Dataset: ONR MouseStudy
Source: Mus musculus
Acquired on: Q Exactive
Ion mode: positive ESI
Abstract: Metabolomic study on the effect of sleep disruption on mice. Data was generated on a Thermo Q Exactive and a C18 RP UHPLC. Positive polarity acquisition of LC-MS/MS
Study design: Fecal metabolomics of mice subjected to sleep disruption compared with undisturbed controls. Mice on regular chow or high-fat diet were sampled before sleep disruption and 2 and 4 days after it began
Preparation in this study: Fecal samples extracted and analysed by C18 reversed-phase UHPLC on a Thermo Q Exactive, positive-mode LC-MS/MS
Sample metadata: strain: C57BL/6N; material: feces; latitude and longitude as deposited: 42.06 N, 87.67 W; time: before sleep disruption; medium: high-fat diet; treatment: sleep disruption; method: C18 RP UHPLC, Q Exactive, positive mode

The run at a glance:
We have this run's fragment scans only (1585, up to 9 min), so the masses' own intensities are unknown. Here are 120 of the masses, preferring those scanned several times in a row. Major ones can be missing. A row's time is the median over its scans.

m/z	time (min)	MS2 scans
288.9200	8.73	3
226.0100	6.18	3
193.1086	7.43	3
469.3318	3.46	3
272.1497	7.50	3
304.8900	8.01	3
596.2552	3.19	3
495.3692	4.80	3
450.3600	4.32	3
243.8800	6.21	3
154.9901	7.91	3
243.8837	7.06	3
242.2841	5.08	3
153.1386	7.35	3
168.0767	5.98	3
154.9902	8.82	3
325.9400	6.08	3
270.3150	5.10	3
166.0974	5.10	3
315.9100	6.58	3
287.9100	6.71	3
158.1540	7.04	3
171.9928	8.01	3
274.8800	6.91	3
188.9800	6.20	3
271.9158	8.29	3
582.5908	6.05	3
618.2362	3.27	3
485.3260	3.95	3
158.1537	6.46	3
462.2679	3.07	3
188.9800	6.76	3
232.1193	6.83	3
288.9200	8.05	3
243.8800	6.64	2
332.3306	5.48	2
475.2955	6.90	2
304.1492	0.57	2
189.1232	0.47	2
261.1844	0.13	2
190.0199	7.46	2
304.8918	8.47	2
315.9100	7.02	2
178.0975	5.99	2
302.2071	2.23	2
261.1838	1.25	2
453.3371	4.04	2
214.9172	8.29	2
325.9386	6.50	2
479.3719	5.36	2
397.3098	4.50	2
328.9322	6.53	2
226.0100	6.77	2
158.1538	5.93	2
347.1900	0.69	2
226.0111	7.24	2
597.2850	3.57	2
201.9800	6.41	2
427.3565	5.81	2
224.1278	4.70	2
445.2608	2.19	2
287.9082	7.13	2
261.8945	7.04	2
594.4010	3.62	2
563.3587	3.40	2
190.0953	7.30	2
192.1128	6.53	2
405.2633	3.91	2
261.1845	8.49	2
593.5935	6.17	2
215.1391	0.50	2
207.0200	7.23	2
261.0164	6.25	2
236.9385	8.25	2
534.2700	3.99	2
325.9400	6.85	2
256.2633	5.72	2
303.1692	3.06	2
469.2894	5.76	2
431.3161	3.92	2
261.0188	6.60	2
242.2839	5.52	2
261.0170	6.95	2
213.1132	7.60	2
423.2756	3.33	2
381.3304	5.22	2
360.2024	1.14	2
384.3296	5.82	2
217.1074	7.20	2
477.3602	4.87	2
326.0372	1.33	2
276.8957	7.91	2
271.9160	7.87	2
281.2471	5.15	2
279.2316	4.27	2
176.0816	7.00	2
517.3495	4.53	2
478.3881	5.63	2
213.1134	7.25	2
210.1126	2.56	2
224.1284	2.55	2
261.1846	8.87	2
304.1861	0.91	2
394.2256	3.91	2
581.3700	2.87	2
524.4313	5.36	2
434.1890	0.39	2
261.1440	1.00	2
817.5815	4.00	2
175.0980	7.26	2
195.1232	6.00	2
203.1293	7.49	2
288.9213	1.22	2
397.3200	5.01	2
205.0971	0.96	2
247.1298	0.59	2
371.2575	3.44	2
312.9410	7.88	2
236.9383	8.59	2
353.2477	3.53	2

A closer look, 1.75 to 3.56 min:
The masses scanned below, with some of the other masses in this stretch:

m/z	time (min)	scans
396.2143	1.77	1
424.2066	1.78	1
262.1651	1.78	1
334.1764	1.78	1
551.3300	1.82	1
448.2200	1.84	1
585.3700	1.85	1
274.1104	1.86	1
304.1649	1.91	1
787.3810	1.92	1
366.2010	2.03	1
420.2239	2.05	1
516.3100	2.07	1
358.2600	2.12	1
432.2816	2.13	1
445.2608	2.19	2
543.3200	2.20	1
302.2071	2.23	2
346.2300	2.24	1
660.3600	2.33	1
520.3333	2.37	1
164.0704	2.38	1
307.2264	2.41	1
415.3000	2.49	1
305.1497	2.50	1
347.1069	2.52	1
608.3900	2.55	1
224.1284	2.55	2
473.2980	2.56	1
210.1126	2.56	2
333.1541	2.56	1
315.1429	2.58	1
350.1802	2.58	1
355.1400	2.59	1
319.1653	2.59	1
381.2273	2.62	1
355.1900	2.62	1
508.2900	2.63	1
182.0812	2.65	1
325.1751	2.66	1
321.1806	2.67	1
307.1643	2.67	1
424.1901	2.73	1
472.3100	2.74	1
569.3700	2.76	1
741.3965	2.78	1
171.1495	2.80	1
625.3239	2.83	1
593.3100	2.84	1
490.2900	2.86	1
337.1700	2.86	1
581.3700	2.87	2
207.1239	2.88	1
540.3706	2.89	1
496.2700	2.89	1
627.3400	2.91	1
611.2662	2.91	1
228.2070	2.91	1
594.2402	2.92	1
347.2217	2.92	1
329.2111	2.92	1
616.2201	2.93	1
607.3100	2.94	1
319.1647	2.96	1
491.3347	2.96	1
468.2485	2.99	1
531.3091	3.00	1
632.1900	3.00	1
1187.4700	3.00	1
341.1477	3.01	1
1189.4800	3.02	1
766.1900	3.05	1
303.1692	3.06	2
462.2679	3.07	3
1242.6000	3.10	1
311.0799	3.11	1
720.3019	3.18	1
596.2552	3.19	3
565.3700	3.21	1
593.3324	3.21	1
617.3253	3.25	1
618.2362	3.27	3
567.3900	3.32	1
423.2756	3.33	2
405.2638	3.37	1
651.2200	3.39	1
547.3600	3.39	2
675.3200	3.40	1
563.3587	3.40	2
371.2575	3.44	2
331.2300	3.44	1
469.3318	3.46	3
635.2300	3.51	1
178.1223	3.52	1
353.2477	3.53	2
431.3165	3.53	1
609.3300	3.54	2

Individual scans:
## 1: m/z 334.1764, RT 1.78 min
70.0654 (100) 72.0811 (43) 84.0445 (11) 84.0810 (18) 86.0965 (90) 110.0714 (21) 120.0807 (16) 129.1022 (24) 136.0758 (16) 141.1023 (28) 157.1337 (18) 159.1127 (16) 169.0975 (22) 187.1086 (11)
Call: Tentative composition C17H24N3O4+. Confidence 0.64.

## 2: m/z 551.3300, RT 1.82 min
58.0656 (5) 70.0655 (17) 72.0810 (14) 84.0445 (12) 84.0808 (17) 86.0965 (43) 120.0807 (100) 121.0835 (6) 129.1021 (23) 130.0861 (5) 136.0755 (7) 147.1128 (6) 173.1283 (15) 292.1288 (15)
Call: Small ions: 120.0807 C8H10N+, 86.0965 C5H12N+, 84.0808 C5H10N+, 72.0810 C4H10N+, 70.0655 C4H8N+. Often a marker: 120.0807 (phenylalanine immonium), 86.0965 (leucine or isoleucine immonium), 84.0808 (lysine or pipecolate immonium); isomers are possible. Formula candidates: C29H47N2O8+, score 0.08. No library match.

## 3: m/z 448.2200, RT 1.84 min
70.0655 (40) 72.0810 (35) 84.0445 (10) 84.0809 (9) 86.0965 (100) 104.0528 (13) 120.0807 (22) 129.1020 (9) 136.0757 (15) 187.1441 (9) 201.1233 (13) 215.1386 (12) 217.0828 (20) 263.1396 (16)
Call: Small ions: 120.0807 C8H10N+, 86.0965 C5H12N+, 84.0445 C4H6NO+, 72.0810 C4H10N+, 70.0655 C4H8N+. Often a marker: 120.0807 (phenylalanine immonium), 86.0965 (leucine or isoleucine immonium), 70.0655 (proline immonium); isomers are possible. No formula scored well. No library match.

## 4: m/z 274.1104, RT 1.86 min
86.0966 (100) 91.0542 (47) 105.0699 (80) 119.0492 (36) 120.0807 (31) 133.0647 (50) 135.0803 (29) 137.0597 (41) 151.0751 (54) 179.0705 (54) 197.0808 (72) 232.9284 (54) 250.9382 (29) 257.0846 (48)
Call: Neutral losses: NH3 to 257.0846. Peaks explained: 257.0846 C12H17O4S+, 197.0808 C10H13O4+, 179.0705 C10H11O3+, 151.0751 C9H11O2+, 133.0647 C9H9O+, 105.0699 C8H9+. Tentative composition C12H20NO4S+. Confidence 0.80.

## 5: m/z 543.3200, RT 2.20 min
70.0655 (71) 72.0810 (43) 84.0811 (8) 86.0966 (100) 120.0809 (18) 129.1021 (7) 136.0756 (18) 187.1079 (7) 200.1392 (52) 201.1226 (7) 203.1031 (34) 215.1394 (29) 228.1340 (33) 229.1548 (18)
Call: Small ions: 120.0809 C8H10N+, 86.0966 C5H12N+, 84.0811 C5H10N+, 72.0810 C4H10N+, 70.0655 C4H8N+. Often a marker: 120.0809 (phenylalanine immonium), 86.0966 (leucine or isoleucine immonium), 70.0655 (proline immonium); isomers are possible. No formula scored well. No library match.

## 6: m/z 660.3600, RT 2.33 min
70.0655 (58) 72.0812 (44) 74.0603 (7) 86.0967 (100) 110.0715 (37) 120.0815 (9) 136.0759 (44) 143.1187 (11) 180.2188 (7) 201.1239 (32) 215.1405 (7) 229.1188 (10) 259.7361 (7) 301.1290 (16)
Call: Small ions: 143.1187 C7H15N2O+, 120.0815 C8H10N+, 86.0967 C5H12N+, 72.0812 C4H10N+, 70.0655 C4H8N+. Often a marker: 86.0967 (leucine or isoleucine immonium), 70.0655 (proline immonium); isomers are possible. No formula scored well. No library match.

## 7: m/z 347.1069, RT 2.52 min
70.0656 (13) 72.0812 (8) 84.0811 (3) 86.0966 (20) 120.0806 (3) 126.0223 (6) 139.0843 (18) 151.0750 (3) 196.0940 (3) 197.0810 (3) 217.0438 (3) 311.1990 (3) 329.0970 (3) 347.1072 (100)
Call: Neutral losses: H2O to 329.0970. Small ions: 120.0806 C8H10N+, 86.0966 C5H12N+, 84.0811 C5H10N+, 72.0812 C4H10N+, 70.0656 C4H8N+. Often a marker: 86.0966 (leucine or isoleucine immonium), 70.0656 (proline immonium); isomers are possible. No formula scored well. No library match.

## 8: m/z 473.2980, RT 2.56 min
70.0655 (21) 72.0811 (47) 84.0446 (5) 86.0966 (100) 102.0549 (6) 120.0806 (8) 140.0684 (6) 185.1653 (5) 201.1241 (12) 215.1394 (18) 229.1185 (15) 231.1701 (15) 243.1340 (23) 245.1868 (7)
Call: Fragment formulas: 243.1340 C11H19N2O4+, 86.0966 C5H12N+, 72.0811 C4H10N+. Tentative composition C22H41N4O7+. Confidence 0.76.

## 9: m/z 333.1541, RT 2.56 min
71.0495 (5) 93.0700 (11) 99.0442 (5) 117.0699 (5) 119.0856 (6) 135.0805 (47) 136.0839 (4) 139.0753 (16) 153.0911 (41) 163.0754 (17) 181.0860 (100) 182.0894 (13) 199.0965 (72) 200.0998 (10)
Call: Assigned product ions: 199.0965 C10H15O4+, 181.0860 C10H13O3+, 163.0754 C10H11O2+, 153.0911 C9H13O2+, 139.0753 C8H11O2+, 135.0805 C9H11O+. Likely formula C15H24O8 ([M+H]+, ion C15H25O8+). Confidence 0.96.

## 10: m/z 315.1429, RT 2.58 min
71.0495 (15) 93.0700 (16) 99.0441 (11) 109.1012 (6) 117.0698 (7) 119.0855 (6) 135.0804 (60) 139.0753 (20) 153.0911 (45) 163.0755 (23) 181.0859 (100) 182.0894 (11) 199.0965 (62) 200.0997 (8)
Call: Elutes with scan 9, and the two masses fit one molecule, C15H24O8, as [M+H]+ there and [M+H-H2O]+ here. The ion is then C15H23O7+.

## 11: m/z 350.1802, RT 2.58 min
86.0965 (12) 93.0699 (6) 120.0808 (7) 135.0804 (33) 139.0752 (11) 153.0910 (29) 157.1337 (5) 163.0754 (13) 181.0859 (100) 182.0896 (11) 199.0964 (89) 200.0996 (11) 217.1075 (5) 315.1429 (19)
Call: Appears at about the same time as scan 9, and together they fit one molecule, C15H24O8, as [M+H]+ there and [M+NH4]+ here. The ion is then C15H28NO8+.

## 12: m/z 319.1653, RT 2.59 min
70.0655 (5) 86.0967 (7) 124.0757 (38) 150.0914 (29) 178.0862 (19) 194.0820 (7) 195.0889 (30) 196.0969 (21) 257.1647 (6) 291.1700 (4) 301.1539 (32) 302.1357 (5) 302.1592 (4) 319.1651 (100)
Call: Fragment formulas: 301.1539 C17H21N2O3+, 196.0969 C10H14NO3+, 150.0914 C9H12NO+, 124.0757 C7H10NO+. The ion is C17H23N2O4+. Confidence 0.98.

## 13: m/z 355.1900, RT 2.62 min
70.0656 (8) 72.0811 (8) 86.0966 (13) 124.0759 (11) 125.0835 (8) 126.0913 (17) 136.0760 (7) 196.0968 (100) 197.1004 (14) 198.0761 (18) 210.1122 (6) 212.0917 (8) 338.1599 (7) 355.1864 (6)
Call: Small ions: 86.0966 C5H12N+, 72.0811 C4H10N+, 70.0656 C4H8N+. No formula scored well. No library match.

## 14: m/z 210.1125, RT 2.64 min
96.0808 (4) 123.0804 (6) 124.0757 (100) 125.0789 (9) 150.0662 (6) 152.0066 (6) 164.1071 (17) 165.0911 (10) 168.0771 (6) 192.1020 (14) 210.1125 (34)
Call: Peaks explained: 192.1020 C11H14NO2+, 165.0911 C10H13O2+, 164.1071 C10H14NO+, 124.0757 C7H10NO+. The ion is C11H16NO3+. Confidence 1.00.

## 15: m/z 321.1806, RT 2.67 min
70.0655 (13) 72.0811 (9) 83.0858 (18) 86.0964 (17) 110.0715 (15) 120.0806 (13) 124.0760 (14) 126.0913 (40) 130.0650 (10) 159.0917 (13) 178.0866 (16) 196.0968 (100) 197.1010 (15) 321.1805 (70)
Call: Fragment formulas: 196.0968 C10H14NO3+, 126.0913 C7H12NO+, 83.0858 C6H11+. Precursor ion composition C17H25N2O4+; no structure assigned.

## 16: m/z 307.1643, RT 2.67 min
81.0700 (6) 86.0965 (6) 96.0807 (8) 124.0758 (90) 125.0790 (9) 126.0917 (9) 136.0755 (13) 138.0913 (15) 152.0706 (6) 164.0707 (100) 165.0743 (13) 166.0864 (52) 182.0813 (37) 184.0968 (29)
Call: Tentative composition C16H23N2O4+. A better scan would help confirm this. Confidence 0.84.

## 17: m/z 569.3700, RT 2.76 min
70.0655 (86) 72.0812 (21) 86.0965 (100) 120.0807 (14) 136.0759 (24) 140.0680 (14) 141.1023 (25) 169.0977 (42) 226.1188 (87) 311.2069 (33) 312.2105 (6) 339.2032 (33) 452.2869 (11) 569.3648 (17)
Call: Small ions: 120.0807 C8H10N+, 86.0965 C5H12N+, 72.0812 C4H10N+, 70.0655 C4H8N+. Often a marker: 86.0965 (leucine or isoleucine immonium), 70.0655 (proline immonium); isomers are possible. No formula scored well. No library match.

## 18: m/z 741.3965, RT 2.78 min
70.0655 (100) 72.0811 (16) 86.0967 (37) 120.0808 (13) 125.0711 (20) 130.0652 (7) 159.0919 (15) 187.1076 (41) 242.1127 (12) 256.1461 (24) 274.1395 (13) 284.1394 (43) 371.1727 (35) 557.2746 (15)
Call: Assigned ions: 284.1394 C16H18N3O2+, 187.1076 C8H15N2O3+, 70.0655 C4H8N+. Likely formula C36H52N8O9 ([M+H]+, ion C36H53N8O9+). Confidence 0.97. Likely class: Polypeptides.

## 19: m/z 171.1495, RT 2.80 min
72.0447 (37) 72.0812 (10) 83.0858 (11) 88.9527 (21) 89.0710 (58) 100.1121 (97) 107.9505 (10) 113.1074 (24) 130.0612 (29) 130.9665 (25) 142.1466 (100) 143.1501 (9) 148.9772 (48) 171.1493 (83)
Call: Assigned product ions: 113.1074 C6H13N2+, 100.1121 C6H14N+, 89.0710 C3H9N2O+, 83.0858 C6H11+, 72.0812 C4H10N+, 72.0447 C3H6NO+. Likely formula C9H18N2O ([M+H]+, ion C9H19N2O+). Confidence 0.94.

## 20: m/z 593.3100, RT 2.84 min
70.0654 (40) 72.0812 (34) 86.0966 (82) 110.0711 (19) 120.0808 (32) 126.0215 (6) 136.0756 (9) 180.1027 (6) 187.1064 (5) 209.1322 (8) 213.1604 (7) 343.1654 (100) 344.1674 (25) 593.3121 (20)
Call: Small ions: 120.0808 C8H10N+, 86.0966 C5H12N+, 72.0812 C4H10N+, 70.0654 C4H8N+. Often a marker: 120.0808 (phenylalanine immonium), 86.0966 (leucine or isoleucine immonium), 70.0654 (proline immonium); isomers are possible. No formula scored well. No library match.

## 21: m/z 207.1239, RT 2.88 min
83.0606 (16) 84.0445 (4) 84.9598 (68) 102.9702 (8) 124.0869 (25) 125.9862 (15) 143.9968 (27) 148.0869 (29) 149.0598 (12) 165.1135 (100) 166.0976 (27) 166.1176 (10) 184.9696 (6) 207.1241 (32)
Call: Fragment formulas: 166.0976 C8H12N3O+, 165.1135 C8H13N4+, 148.0869 C8H10N3+. The ion is C10H15N4O+. Confidence 0.96.

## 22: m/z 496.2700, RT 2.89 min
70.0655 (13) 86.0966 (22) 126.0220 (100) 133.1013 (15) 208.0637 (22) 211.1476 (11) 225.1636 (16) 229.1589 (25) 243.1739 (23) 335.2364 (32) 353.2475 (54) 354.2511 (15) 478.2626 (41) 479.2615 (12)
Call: Fragment formulas: 478.2626 C26H40NO5S+, 353.2475 C24H33O2+, 335.2364 C24H31O+, 126.0220 C2H8NO3S+. The ion is C26H42NO6S+. Confidence 1.00. Likely class: Steroids and steroid derivatives.

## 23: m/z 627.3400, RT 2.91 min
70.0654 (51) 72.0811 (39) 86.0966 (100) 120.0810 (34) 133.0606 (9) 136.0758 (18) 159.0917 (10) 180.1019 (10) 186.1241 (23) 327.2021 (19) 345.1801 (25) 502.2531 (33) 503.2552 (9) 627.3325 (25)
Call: Small ions: 159.0917 C10H11N2+, 120.0810 C8H10N+, 86.0966 C5H12N+, 72.0811 C4H10N+, 70.0654 C4H8N+. Often a marker: 120.0810 (phenylalanine immonium), 86.0966 (leucine or isoleucine immonium), 70.0654 (proline immonium); isomers are possible. No formula scored well. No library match.

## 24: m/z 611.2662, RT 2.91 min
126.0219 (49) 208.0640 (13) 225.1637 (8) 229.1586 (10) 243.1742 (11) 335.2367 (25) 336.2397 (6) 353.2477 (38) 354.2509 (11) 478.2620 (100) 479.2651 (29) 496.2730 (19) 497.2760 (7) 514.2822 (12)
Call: Assigned ions: 478.2620 C22H40NO10+, 126.0219 C2H8NO3S+. Likely formula C26H43NO10S2 ([M+NH4]+, ion C26H47N2O10S2+). Confidence 0.95. Likely class: Steroids and steroid derivatives.
Candidates for C26H43NO10S2 [M+NH4]+, with the chance of each: Taurocholenate sulfate, CC(C=CC(=O)NCCS(=O)(=O)O)C1CCC2C3C(O)CC4CC(OS(=O)(=O)O)CCC4(C)C3CC(O)C12C, p=10% | CC(CCC(=O)NCCS(=O)(=O)O)C1CCC2C3C(OS(=O)(=O)O)CC4CC(=O)CCC4(C)C3CC(O)C12C (in silico), p=7% | CC(CCC(=O)NCCS(=O)(=O)O)C1CCC2C3C(O)CC4CC(=O)CCC4(C)C3CC(OS(=O)(=O)O)C12C (in silico), p=4% | other, p=79%

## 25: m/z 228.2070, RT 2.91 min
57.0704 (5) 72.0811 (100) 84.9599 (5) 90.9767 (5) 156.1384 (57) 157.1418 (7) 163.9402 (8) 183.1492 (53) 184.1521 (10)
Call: Peaks explained: 156.1384 C9H18NO+, 72.0811 C4H10N+. The ion is C12H26N3O+. Confidence 0.92.

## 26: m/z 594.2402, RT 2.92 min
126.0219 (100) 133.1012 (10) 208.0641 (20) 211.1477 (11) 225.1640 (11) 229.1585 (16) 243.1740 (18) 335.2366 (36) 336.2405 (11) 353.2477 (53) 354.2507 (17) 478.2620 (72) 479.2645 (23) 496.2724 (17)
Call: Elutes with scan 24, and together they fit one molecule, C26H43NO10S2, as [M+NH4]+ there and [M+H]+ here. The ion is then C26H44NO10S2+.
Candidates for C26H43NO10S2 [M+H]+, with the chance of each: CC(CCC(=O)NCCS(=O)(=O)O)C1CCC2C3C(OS(=O)(=O)O)CC4CC(=O)CCC4(C)C3CC(O)C12C (in silico), p=8% | CC(CCC(=O)NCCS(=O)(=O)O)C1CCC2C3C(O)C=C4CC(OS(=O)(=O)O)CCC4(C)C3CC(O)C12C, p=7% | CC(CCC(=O)NCCS(=O)(=O)O)C1CCC2C3C(O)CC4CC(=O)CCC4(C)C3CC(OS(=O)(=O)O)C12C (in silico), p=6% | other, p=79%

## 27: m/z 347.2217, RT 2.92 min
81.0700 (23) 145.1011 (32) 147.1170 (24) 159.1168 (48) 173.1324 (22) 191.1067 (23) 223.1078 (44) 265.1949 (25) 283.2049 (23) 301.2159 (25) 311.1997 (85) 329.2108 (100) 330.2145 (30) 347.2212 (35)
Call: Assigned product ions: 329.2108 C21H29O3+, 311.1997 C21H27O2+, 159.1168 C12H15+. Level 3: related to the [M+H]+ ion of Digitoxigenin, CC12CCC(O)CC1CCC1C2CCC2(C)C(C3=CC(=O)OC3)CCC12O, with -C2H4 (-28.0313 Da). That gives C21H30O4 ([M+H]+). The scaffold is a hypothesis.

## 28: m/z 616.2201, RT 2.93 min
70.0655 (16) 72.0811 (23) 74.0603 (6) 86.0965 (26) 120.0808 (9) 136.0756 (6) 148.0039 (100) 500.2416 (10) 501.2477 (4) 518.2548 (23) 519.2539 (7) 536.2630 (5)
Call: Appears at about the same time as scan 24, and the two masses fit one molecule, C26H43NO10S2, as [M+NH4]+ there and [M+Na]+ here. So this ion is probably C26H43NNaO10S2+.

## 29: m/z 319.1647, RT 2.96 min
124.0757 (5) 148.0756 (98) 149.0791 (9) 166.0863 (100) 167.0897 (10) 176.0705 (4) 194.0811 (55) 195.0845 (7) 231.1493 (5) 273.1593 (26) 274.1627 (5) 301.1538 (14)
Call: Assigned product ions: 301.1538 C17H21N2O3+, 273.1593 C16H21N2O2+, 194.0811 C10H12NO3+, 166.0863 C9H12NO2+, 148.0756 C9H10NO+, 124.0757 C7H10NO+. The ion is C17H23N2O4+. Confidence 1.00.

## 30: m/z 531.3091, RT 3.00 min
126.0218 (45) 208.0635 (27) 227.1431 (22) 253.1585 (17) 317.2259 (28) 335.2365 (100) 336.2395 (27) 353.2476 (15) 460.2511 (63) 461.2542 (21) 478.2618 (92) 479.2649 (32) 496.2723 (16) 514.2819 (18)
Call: Peaks explained: 478.2618 C26H40NO5S+, 460.2511 C26H38NO4S+, 208.0635 C7H14NO4S+, 126.0218 C2H8NO3S+. Likely formula C26H43NO7S ([M+NH4]+, ion C26H47N2O7S+). Confidence 0.96. Likely class: Steroids and steroid derivatives.
Candidates for C26H43NO7S [M+NH4]+, with the chance of each: 7-oxo-taurodeoxycholate, CC(CCC(=O)NCCS(=O)(=O)O)C1CCC2C3C(=O)CC4CC(O)CCC4(C)C3CC(O)C12C, p=44% | other, p=56%

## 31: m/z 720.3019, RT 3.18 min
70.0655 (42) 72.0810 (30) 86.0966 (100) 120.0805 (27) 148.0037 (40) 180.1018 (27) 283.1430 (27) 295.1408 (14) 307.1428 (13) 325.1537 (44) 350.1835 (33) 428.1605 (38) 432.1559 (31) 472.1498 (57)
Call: Likely formula C35H47N5O8S ([M+Na]+, ion C35H47N5NaO8S+). Another ion of the same compound would help confirm this. Confidence 0.79.

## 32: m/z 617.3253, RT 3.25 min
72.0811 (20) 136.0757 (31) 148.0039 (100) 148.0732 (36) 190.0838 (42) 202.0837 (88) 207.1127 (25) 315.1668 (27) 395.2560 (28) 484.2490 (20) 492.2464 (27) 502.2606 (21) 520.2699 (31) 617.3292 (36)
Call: Small ions: 72.0811 C4H10N+. No formula scored well. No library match.

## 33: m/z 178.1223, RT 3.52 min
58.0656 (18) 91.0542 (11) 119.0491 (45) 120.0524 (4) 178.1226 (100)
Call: Fragment formulas: 119.0491 C8H7O+, 91.0542 C7H7+, 58.0656 C3H8N+. The ion is C11H16NO+. Confidence 1.00.
Candidates for C11H16NO [M]+, with the chance of each: (3-formylphenyl)methyl-trimethylazanium, C[N+](C)(C)Cc1cccc(C=O)c1, p=34% | (2-formylphenyl)methyl-trimethylazanium, C[N+](C)(C)Cc1ccccc1C=O, p=27% | trimethyl(phenacyl)azanium, C[N+](C)(C)CC(=O)c1ccccc1, p=16% | (4-formylphenyl)methyl-trimethylazanium, C[N+](C)(C)Cc1ccc(C=O)cc1, p=4% | other, p=19%

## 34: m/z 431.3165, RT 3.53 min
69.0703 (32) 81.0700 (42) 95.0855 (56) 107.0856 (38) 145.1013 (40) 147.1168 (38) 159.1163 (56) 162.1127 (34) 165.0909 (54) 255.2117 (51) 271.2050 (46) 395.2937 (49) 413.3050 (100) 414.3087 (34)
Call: The ion is C27H43O4+. Confidence 0.96.

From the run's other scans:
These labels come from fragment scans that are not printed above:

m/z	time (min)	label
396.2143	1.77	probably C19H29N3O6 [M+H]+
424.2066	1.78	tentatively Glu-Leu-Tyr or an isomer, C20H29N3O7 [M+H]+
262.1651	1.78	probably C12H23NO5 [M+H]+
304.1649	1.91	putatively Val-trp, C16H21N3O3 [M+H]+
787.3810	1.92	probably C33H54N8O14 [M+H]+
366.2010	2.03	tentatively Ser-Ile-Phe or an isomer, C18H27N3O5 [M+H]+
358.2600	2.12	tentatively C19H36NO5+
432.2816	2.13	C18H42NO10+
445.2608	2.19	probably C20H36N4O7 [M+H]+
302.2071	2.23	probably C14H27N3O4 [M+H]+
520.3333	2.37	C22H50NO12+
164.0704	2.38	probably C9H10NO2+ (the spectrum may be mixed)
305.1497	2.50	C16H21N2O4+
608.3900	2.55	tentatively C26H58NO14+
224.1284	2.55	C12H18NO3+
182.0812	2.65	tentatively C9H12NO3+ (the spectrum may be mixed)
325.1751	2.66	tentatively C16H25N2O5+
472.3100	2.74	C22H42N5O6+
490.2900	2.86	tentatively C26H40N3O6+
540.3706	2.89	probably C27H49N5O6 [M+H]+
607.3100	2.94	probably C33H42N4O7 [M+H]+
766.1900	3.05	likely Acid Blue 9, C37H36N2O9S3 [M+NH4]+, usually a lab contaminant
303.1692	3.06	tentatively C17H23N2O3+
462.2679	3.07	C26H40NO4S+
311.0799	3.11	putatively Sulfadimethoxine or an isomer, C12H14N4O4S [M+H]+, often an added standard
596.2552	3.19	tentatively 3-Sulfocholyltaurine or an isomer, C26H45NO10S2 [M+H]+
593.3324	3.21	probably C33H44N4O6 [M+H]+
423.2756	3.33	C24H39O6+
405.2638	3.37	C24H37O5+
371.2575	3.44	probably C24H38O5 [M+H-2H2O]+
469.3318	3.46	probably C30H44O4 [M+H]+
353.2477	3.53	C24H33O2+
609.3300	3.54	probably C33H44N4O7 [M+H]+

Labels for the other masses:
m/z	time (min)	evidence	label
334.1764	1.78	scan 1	tentatively C17H24N3O4+
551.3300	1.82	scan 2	unknown
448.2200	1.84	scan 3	unknown
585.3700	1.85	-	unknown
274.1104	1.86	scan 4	tentatively C12H20NO4S+
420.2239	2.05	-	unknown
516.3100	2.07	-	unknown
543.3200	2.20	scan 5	unknown
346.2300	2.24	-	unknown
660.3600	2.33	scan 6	unknown
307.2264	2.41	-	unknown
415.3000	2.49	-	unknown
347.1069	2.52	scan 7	unknown
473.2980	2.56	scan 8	tentatively C22H41N4O7+
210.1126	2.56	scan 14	C11H16NO3+
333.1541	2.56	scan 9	probably C15H24O8 [M+H]+
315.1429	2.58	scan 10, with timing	probably [M+H-H2O]+ of the molecule that gives 333.1541 (C15H24O8)
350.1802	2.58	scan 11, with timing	probably [M+NH4]+ of the molecule that gives 333.1541 (C15H24O8)
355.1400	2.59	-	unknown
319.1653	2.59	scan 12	C17H23N2O4+
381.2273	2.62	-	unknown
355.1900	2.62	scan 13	unknown
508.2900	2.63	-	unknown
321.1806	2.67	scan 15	C17H25N2O4+
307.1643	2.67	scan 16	tentatively C16H23N2O4+
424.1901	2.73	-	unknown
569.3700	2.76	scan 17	unknown
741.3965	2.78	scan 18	probably C36H52N8O9 [M+H]+
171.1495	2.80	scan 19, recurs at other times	probably C9H18N2O [M+H]+ (perhaps background, or a peak's tail)
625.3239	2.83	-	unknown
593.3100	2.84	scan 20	unknown
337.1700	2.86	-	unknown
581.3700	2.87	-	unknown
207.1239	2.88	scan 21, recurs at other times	C10H15N4O+ (perhaps background, or a peak's tail)
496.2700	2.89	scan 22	C26H42NO6S+
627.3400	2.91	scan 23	unknown
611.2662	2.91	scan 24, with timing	probably [M+NH4]+ of the molecule that gives 594.2402 (C26H43NO10S2)
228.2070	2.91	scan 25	C12H26N3O+
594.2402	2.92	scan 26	probably C26H43NO10S2 [M+H]+
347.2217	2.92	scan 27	probably C21H30O4 [M+H]+
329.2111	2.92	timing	probably [M+H-H2O]+ of the molecule that gives 347.2217 (C21H30O4)
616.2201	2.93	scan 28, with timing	probably [M+Na]+ of the molecule that gives 594.2402 (C26H43NO10S2)
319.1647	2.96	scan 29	C17H23N2O4+
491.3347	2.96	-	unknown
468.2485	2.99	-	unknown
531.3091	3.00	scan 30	probably C26H43NO7S [M+NH4]+
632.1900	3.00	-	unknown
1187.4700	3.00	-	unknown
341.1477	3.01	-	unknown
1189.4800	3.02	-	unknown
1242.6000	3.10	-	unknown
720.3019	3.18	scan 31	probably C35H47N5O8S [M+Na]+
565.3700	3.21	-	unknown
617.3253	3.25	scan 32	unknown
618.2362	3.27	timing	probably [M+Na]+ of the molecule that gives 596.2552 (tentatively 3-Sulfocholyltaurine or an isomer)
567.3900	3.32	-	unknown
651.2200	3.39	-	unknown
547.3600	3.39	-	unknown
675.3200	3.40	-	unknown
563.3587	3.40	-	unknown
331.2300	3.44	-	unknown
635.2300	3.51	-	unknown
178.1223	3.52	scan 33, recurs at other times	C11H16NO+ (perhaps background, or a peak's tail)
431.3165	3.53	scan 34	C27H43O4+

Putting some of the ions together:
- At 2.56 min, 3 masses probably come from one molecule, C15H24O8: 333.1541 [M+H]+, 350.1802 [M+NH4]+ and 315.1429 [M+H-H2O]+.
- At 2.92 min, 3 masses probably come from one molecule, C26H43NO10S2: 594.2402 [M+H]+, 616.2201 [M+Na]+ and 611.2662 [M+NH4]+.
- At 2.92 min, 2 masses probably come from one molecule, C21H30O4: 347.2217 [M+H]+ and 329.2111 [M+H-H2O]+.
- At 3.19 min, 2 masses probably come from one molecule, tentatively 3-Sulfocholyltaurine or an isomer (C26H45NO10S2): 596.2552 [M+H]+ and 618.2362 [M+Na]+.